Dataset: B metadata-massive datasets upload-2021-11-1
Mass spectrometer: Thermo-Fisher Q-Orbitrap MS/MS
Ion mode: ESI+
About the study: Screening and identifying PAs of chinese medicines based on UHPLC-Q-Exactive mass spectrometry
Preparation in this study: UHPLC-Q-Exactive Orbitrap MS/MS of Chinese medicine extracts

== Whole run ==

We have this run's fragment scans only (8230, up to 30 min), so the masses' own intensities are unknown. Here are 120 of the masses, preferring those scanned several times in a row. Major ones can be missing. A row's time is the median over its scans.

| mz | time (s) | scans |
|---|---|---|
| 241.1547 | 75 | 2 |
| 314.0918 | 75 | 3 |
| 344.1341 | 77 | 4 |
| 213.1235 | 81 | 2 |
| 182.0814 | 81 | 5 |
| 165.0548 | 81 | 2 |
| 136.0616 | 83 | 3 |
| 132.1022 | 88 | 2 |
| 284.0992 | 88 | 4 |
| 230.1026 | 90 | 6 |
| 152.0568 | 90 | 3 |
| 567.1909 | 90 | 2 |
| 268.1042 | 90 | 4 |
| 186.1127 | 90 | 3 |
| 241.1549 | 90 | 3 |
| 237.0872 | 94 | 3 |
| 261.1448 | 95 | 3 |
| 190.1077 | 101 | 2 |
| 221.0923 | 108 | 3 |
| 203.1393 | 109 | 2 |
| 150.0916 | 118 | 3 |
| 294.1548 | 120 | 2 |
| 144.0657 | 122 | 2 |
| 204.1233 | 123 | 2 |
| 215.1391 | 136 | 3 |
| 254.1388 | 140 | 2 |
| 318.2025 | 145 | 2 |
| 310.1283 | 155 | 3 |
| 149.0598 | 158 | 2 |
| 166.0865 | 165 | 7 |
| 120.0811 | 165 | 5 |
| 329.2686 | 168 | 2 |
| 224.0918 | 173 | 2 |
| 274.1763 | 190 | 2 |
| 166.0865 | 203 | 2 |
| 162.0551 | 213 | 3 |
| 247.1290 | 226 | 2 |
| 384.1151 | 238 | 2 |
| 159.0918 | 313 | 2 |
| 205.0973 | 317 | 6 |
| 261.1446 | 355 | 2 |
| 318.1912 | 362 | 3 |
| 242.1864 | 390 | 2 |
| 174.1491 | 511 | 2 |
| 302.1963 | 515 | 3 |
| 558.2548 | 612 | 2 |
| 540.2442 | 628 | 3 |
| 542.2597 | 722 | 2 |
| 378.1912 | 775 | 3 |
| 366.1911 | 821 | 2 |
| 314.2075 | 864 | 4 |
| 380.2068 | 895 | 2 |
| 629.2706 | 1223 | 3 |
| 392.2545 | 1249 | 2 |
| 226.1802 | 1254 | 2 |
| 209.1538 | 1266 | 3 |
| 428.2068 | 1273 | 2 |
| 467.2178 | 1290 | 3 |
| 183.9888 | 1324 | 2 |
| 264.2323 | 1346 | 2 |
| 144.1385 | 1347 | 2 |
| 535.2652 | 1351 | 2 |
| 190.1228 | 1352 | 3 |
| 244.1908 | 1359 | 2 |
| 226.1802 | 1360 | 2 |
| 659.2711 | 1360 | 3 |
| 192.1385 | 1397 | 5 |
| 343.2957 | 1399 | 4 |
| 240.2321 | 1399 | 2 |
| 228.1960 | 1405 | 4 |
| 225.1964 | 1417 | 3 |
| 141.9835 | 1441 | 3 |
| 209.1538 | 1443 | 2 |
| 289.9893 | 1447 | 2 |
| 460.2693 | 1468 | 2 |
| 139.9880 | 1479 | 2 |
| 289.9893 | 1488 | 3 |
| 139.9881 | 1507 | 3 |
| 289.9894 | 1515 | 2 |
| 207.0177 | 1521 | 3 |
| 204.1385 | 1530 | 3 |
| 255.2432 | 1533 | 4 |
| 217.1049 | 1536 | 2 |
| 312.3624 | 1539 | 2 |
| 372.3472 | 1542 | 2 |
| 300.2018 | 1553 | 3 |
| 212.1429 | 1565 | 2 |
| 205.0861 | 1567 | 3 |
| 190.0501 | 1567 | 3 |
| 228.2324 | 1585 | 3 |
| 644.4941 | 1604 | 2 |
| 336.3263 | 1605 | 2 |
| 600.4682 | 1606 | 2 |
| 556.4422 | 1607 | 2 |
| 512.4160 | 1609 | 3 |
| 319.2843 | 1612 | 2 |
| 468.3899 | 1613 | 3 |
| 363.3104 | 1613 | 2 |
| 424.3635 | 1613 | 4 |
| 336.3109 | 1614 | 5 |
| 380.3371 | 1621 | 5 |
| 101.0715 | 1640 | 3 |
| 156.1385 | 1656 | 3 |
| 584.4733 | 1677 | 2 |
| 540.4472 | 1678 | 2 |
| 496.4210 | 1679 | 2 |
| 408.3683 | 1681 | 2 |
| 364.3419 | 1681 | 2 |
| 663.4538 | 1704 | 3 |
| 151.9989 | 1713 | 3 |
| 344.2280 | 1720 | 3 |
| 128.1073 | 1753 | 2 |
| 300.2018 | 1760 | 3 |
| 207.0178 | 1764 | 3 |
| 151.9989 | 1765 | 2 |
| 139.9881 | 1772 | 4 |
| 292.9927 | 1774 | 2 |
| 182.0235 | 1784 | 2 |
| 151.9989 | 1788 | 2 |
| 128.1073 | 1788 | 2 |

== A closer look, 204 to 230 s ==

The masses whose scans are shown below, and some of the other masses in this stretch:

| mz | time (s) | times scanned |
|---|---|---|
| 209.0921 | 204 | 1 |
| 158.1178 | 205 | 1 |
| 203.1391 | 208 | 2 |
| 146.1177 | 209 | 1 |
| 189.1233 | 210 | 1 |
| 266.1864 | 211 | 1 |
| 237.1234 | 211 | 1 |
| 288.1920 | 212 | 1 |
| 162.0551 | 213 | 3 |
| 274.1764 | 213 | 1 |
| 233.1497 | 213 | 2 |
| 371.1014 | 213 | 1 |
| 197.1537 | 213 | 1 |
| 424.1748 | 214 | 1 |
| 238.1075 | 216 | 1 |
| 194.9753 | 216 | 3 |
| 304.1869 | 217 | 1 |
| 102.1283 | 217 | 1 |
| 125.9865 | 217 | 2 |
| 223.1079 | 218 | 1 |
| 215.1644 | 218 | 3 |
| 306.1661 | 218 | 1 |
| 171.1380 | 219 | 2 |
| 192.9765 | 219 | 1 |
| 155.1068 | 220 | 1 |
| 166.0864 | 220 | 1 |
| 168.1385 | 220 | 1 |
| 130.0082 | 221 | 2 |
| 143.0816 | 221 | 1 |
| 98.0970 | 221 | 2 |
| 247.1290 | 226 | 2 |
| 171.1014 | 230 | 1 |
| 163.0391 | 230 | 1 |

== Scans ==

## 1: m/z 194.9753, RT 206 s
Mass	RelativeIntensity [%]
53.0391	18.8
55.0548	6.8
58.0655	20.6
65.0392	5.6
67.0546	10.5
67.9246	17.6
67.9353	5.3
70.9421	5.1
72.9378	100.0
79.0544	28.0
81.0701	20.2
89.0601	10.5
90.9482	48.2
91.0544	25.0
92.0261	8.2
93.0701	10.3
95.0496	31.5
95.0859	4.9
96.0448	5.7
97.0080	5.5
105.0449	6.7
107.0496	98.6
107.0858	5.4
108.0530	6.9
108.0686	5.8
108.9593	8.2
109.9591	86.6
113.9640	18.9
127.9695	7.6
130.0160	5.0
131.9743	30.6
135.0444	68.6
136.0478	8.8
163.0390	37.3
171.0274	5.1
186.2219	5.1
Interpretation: Unassigned.

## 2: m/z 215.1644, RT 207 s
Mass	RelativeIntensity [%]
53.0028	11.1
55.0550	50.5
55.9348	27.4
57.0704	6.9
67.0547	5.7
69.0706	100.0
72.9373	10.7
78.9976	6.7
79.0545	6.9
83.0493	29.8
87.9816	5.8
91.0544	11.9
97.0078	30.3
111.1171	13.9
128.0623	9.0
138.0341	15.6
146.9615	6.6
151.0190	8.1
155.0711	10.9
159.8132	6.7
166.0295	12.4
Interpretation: Ion formula C12H23O3+; adduct and structure open.
Peak assignments:
111.1171 C8H15+ (C4H8O3 lost)
91.0544 C7H7+
83.0493 C5H7O+ (C7H16O2 lost)
79.0545 C6H7+
69.0706 C5H9+ (C7H14O3 lost)
67.0547 C5H7+ (C7H16O3 lost)
57.0704 C4H9+ (C8H14O3 lost)
55.0550 C4H7+ (C8H16O3 lost)
53.0028 C3HO+

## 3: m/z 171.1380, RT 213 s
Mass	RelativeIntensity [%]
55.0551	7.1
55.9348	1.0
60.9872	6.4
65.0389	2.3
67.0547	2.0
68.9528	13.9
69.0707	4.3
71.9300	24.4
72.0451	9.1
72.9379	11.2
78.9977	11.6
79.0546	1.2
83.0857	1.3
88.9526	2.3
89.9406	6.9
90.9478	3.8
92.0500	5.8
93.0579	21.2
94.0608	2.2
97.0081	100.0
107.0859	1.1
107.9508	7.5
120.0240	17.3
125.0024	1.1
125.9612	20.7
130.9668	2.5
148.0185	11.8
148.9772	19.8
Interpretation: Likely formula C10H18O2 ([M+H]+, ion C10H19O2+). Some main peaks are unassigned, so the spectrum may be mixed.

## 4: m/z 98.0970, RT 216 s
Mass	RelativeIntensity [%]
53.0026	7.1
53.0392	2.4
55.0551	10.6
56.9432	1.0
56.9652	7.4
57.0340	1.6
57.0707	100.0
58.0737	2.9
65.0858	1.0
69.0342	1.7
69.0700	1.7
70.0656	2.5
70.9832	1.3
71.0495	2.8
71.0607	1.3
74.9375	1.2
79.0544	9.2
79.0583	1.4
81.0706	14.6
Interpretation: Ion formula C6H12N+; adduct and structure open.
Peak assignments:
81.0706 C6H9+ (NH3 lost)
57.0707 C4H9+ (C2H3N lost)
55.0551 C4H7+ (C2H5N lost)

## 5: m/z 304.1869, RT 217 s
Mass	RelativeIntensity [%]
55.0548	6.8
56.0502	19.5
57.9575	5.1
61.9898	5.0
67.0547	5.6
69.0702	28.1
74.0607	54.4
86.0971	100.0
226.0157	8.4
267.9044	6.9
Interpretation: Tentative composition C13H26N3O5+.
Peak assignments:
86.0971 C5H12N+
74.0607 C3H8NO+
69.0702 C5H9+
67.0547 C5H7+
56.0502 C3H6N+
55.0548 C4H7+
Possible structures for C13H25N3O5 [M+H]+ (probability):
20% Ile-Ala-Thr, CCC(C)C(N)C(=O)NC(C)C(=O)NC(C(=O)O)C(C)O
6% Thr-Ile-Ala, CCC(C)C(NC(=O)C(N)C(C)O)C(=O)NC(C)C(=O)O
6% Leu-Thr-Ala, CC(C)CC(N)C(=O)NC(C(=O)NC(C)C(=O)O)C(C)O
6% Ile-Thr-Ala, CCC(C)C(N)C(=O)NC(C(=O)NC(C)C(=O)O)C(C)O
62% none of these

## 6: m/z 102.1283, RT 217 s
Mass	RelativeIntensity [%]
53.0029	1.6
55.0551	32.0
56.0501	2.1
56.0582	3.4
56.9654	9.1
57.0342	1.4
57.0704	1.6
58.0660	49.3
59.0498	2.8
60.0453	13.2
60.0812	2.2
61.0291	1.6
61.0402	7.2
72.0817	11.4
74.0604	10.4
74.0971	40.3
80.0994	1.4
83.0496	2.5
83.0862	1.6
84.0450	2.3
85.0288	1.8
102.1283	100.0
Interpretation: Neutral losses: C2H4 to 74.0971.

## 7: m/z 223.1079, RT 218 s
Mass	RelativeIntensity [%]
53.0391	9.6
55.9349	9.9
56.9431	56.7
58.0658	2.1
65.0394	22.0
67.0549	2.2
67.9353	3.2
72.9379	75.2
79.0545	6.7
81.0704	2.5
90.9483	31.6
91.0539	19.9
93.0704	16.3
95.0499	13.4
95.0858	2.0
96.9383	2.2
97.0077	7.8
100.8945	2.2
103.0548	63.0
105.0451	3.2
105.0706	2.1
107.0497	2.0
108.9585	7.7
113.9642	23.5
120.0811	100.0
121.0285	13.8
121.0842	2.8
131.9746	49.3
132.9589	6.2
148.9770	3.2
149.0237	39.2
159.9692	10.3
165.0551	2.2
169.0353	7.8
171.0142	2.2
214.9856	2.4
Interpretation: Likely formula C11H14N2O3 ([M+H]+, ion C11H15N2O3+).
Peak assignments:
149.0237 C8H5O3+ (C3H10N2 lost)
121.0285 C7H5O2+ (C4H10N2O lost)
120.0811 C8H10N+ (C3H5NO3 lost)
103.0548 C8H7+ (C3H8N2O3 lost)
95.0499 C6H7O+ (C5H8N2O2 lost)
93.0704 C7H9+ (C4H6N2O3 lost)
91.0539 C7H7+ (C4H8N2O3 lost)
79.0545 C6H7+ (C5H8N2O3 lost)
65.0394 C5H5+ (C6H10N2O3 lost)
53.0391 C4H5+ (C7H10N2O3 lost)
Possible structures for C11H14N2O3 [M+H]+ (probability):
12% Glycyl-phenylalanine, NCC(=O)NC(Cc1ccccc1)C(=O)O
88% none of these

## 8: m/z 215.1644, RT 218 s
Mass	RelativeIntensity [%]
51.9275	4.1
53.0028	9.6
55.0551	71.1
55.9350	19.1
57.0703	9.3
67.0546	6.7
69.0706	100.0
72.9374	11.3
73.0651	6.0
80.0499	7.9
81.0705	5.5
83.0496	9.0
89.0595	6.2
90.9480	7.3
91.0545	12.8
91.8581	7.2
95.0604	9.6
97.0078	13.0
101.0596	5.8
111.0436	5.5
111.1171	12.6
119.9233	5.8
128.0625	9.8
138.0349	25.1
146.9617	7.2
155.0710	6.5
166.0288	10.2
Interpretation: Ion formula C12H23O3+; adduct and structure open.
Peak assignments:
111.1171 C8H15+ (C4H8O3 lost)
111.0436 C6H7O2+
101.0596 C5H9O2+ (C7H14O lost)
91.0545 C7H7+
83.0496 C5H7O+ (C7H16O2 lost)
81.0705 C6H9+ (C6H14O3 lost)
73.0651 C4H9O+ (C8H14O2 lost)
69.0706 C5H9+ (C7H14O3 lost)
67.0546 C5H7+ (C7H16O3 lost)
57.0703 C4H9+ (C8H14O3 lost)
55.0551 C4H7+ (C8H16O3 lost)
53.0028 C3HO+

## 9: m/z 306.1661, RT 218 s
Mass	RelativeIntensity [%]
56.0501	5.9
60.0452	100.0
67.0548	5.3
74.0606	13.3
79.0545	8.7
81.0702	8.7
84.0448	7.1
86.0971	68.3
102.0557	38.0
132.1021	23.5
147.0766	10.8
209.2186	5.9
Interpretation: Likely formula C12H23N3O6 ([M+H]+, ion C12H24N3O6+).
Peak assignments:
147.0766 C5H11N2O3+ (C7H13NO3 lost)
132.1021 C6H14NO2+ (C6H10N2O4 lost)
102.0557 C4H8NO2+
86.0971 C5H12N+
84.0448 C4H6NO+
81.0702 C6H9+
79.0545 C6H7+
74.0606 C3H8NO+
67.0548 C5H7+
60.0452 C2H6NO+
56.0501 C3H6N+
Possible structures for C12H23N3O6 [M+H]+ (probability):
24% Ser-Ser-Leu, CC(C)CC(NC(=O)C(CO)NC(=O)C(N)CO)C(=O)O
14% Leu-Ser-Ser, CC(C)CC(N)C(=O)NC(CO)C(=O)NC(CO)C(=O)O
11% Ser-Ser-Ile, CCC(C)C(NC(=O)C(CO)NC(=O)C(N)CO)C(=O)O
8% Ser-Ile-Ser, CCC(C)C(NC(=O)C(N)CO)C(=O)NC(CO)C(=O)O
43% none of these

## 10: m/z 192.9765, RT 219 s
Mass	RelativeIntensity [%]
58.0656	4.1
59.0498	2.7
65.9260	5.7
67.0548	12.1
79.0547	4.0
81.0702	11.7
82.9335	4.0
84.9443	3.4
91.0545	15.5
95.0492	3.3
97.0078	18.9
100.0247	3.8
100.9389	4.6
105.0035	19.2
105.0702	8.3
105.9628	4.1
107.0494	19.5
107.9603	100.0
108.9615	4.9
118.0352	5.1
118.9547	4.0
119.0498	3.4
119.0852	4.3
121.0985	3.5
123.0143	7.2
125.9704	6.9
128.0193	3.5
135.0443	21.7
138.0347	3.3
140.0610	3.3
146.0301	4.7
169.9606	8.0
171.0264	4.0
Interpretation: No confident match or formula.

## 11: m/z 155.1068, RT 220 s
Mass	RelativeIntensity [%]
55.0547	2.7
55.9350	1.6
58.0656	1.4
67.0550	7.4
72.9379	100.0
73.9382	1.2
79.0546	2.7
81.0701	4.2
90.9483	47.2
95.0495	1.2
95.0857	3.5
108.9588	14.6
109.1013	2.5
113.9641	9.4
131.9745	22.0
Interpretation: Likely formula C9H14O2 ([M+H]+, ion C9H15O2+). Some main peaks are unassigned, so the spectrum may be mixed.

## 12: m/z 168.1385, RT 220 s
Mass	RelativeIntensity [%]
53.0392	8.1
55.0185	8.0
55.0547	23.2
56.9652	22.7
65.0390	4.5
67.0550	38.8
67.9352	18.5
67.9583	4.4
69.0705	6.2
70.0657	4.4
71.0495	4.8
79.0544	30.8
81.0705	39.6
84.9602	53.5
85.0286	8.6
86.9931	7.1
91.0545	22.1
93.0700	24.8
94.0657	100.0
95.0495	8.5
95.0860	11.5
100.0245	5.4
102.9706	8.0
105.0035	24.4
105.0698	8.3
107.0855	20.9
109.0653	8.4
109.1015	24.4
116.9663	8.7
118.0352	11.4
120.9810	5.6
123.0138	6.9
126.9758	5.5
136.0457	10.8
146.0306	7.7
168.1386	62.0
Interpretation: Likely formula C10H17NO ([M+H]+, ion C10H18NO+).
Peak assignments:
168.1386 precursor
109.1015 C8H13+ (C2H5NO lost)
109.0653 C7H9O+ (C3H9N lost)
107.0855 C8H11+ (C2H7NO lost)
105.0698 C8H9+
95.0860 C7H11+ (C3H7NO lost)
95.0495 C6H7O+ (C4H11N lost)
94.0657 C6H8N+ (C4H10O lost)
93.0700 C7H9+ (C3H9NO lost)
91.0545 C7H7+
81.0705 C6H9+ (C4H9NO lost)
79.0544 C6H7+ (C4H11NO lost)
71.0495 C4H7O+ (C6H11N lost)
70.0657 C4H8N+ (C6H10O lost)
69.0705 C5H9+ (C5H9NO lost)
67.0550 C5H7+ (C5H11NO lost)
65.0390 C5H5+ (C5H13NO lost)
55.0547 C4H7+ (C6H11NO lost)
55.0185 C3H3O+ (C7H15N lost)
53.0392 C4H5+ (C6H13NO lost)
Possible structures for C10H17NO [M+H]+ (probability):
14% CC12CC(CC1=NO)C(C)(C)C2
10% 3-pinanone oxime, CC1C(=NO)CC2CC1C2(C)C
6% Buccoxime, CC12CCCC(C)(CC1)C2=NO
5% CC12CCC(C1)C(C)(C)C2=NO
65% none of these

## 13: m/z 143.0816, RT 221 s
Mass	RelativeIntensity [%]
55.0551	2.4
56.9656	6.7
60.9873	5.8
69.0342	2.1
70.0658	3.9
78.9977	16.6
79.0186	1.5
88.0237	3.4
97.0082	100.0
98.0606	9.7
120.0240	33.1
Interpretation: Tentative composition C6H11N2O2+. Some main peaks are unassigned, so the spectrum may be mixed.

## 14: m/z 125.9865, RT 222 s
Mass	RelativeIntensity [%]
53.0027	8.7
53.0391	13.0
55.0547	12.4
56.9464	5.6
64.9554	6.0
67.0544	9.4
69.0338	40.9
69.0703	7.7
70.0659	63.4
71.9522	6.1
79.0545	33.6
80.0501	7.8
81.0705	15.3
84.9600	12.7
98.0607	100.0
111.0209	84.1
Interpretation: No annotation.

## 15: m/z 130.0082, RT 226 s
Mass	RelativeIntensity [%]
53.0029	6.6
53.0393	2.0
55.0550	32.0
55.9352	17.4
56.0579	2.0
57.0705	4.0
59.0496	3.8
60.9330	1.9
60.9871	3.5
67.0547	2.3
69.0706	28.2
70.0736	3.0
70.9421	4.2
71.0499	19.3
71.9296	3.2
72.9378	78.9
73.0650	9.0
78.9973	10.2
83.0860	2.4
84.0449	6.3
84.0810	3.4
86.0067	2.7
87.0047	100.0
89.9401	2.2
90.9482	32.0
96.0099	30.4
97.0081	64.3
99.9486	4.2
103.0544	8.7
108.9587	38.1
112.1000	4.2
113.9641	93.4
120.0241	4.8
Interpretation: Not annotated.

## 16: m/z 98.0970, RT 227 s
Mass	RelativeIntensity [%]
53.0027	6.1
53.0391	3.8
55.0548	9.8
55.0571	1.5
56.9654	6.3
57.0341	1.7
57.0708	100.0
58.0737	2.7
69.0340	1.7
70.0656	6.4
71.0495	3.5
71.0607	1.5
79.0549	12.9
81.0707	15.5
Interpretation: Ion formula C6H12N+; adduct and structure open.
Peak assignments:
81.0707 C6H9+ (NH3 lost)
70.0656 C4H8N+ (C2H4 lost)
57.0708 C4H9+ (C2H3N lost)
55.0548 C4H7+ (C2H5N lost)

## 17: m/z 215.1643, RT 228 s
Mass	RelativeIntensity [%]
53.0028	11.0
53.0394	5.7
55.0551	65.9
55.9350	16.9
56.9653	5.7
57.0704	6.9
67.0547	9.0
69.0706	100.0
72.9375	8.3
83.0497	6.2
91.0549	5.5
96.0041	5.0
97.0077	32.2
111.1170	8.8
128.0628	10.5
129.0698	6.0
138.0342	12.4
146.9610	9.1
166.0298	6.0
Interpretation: Ion formula C12H23O3+; adduct and structure open.
Peak assignments:
111.1170 C8H15+ (C4H8O3 lost)
91.0549 C7H7+
83.0497 C5H7O+ (C7H16O2 lost)
69.0706 C5H9+ (C7H14O3 lost)
67.0547 C5H7+ (C7H16O3 lost)
57.0704 C4H9+ (C8H14O3 lost)
55.0551 C4H7+ (C8H16O3 lost)
53.0394 C4H5+ (C8H18O3 lost)
53.0028 C3HO+

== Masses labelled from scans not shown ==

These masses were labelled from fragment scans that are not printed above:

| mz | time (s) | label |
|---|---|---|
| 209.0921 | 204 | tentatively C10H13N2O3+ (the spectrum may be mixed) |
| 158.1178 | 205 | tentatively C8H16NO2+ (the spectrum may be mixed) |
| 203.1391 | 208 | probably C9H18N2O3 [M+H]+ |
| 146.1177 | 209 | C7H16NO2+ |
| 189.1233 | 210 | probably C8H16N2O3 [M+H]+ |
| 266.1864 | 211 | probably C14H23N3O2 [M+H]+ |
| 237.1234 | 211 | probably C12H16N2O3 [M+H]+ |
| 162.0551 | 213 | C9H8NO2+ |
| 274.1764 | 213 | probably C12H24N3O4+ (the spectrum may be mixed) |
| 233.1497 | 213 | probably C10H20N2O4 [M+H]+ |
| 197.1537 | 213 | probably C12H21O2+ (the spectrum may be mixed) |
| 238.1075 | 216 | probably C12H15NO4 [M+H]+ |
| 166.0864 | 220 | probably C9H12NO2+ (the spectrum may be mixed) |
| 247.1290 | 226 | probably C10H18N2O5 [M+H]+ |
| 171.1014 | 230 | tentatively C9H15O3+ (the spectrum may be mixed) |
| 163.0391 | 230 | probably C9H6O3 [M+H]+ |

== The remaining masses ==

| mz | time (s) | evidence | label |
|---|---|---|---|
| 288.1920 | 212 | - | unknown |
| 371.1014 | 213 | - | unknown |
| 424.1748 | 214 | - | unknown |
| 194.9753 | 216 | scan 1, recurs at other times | unknown (perhaps background, or a peak's tail) |
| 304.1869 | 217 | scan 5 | tentatively C13H26N3O5+ |
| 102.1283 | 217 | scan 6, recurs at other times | unknown (perhaps background, or a peak's tail) |
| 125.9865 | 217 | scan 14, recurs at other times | unknown (perhaps background, or a peak's tail) |
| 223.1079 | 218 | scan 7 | probably C11H14N2O3 [M+H]+ |
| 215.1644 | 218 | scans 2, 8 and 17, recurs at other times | C12H23O3+ (perhaps background, or a peak's tail) |
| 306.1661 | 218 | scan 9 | probably C12H23N3O6 [M+H]+ |
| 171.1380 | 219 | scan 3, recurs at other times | probably C10H18O2 [M+H]+ (the spectrum may be mixed) (perhaps background, or a peak's tail) |
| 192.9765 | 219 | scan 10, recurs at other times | unknown (perhaps background, or a peak's tail) |
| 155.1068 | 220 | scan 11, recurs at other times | probably C9H14O2 [M+H]+ (the spectrum may be mixed) (perhaps background, or a peak's tail) |
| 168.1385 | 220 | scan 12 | probably C10H17NO [M+H]+ |
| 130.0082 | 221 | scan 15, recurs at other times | unknown (perhaps background, or a peak's tail) |
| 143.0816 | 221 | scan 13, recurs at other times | tentatively C6H11N2O2+ (the spectrum may be mixed) (perhaps background, or a peak's tail) |
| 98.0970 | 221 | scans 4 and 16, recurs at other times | C6H12N+ (perhaps background, or a peak's tail) |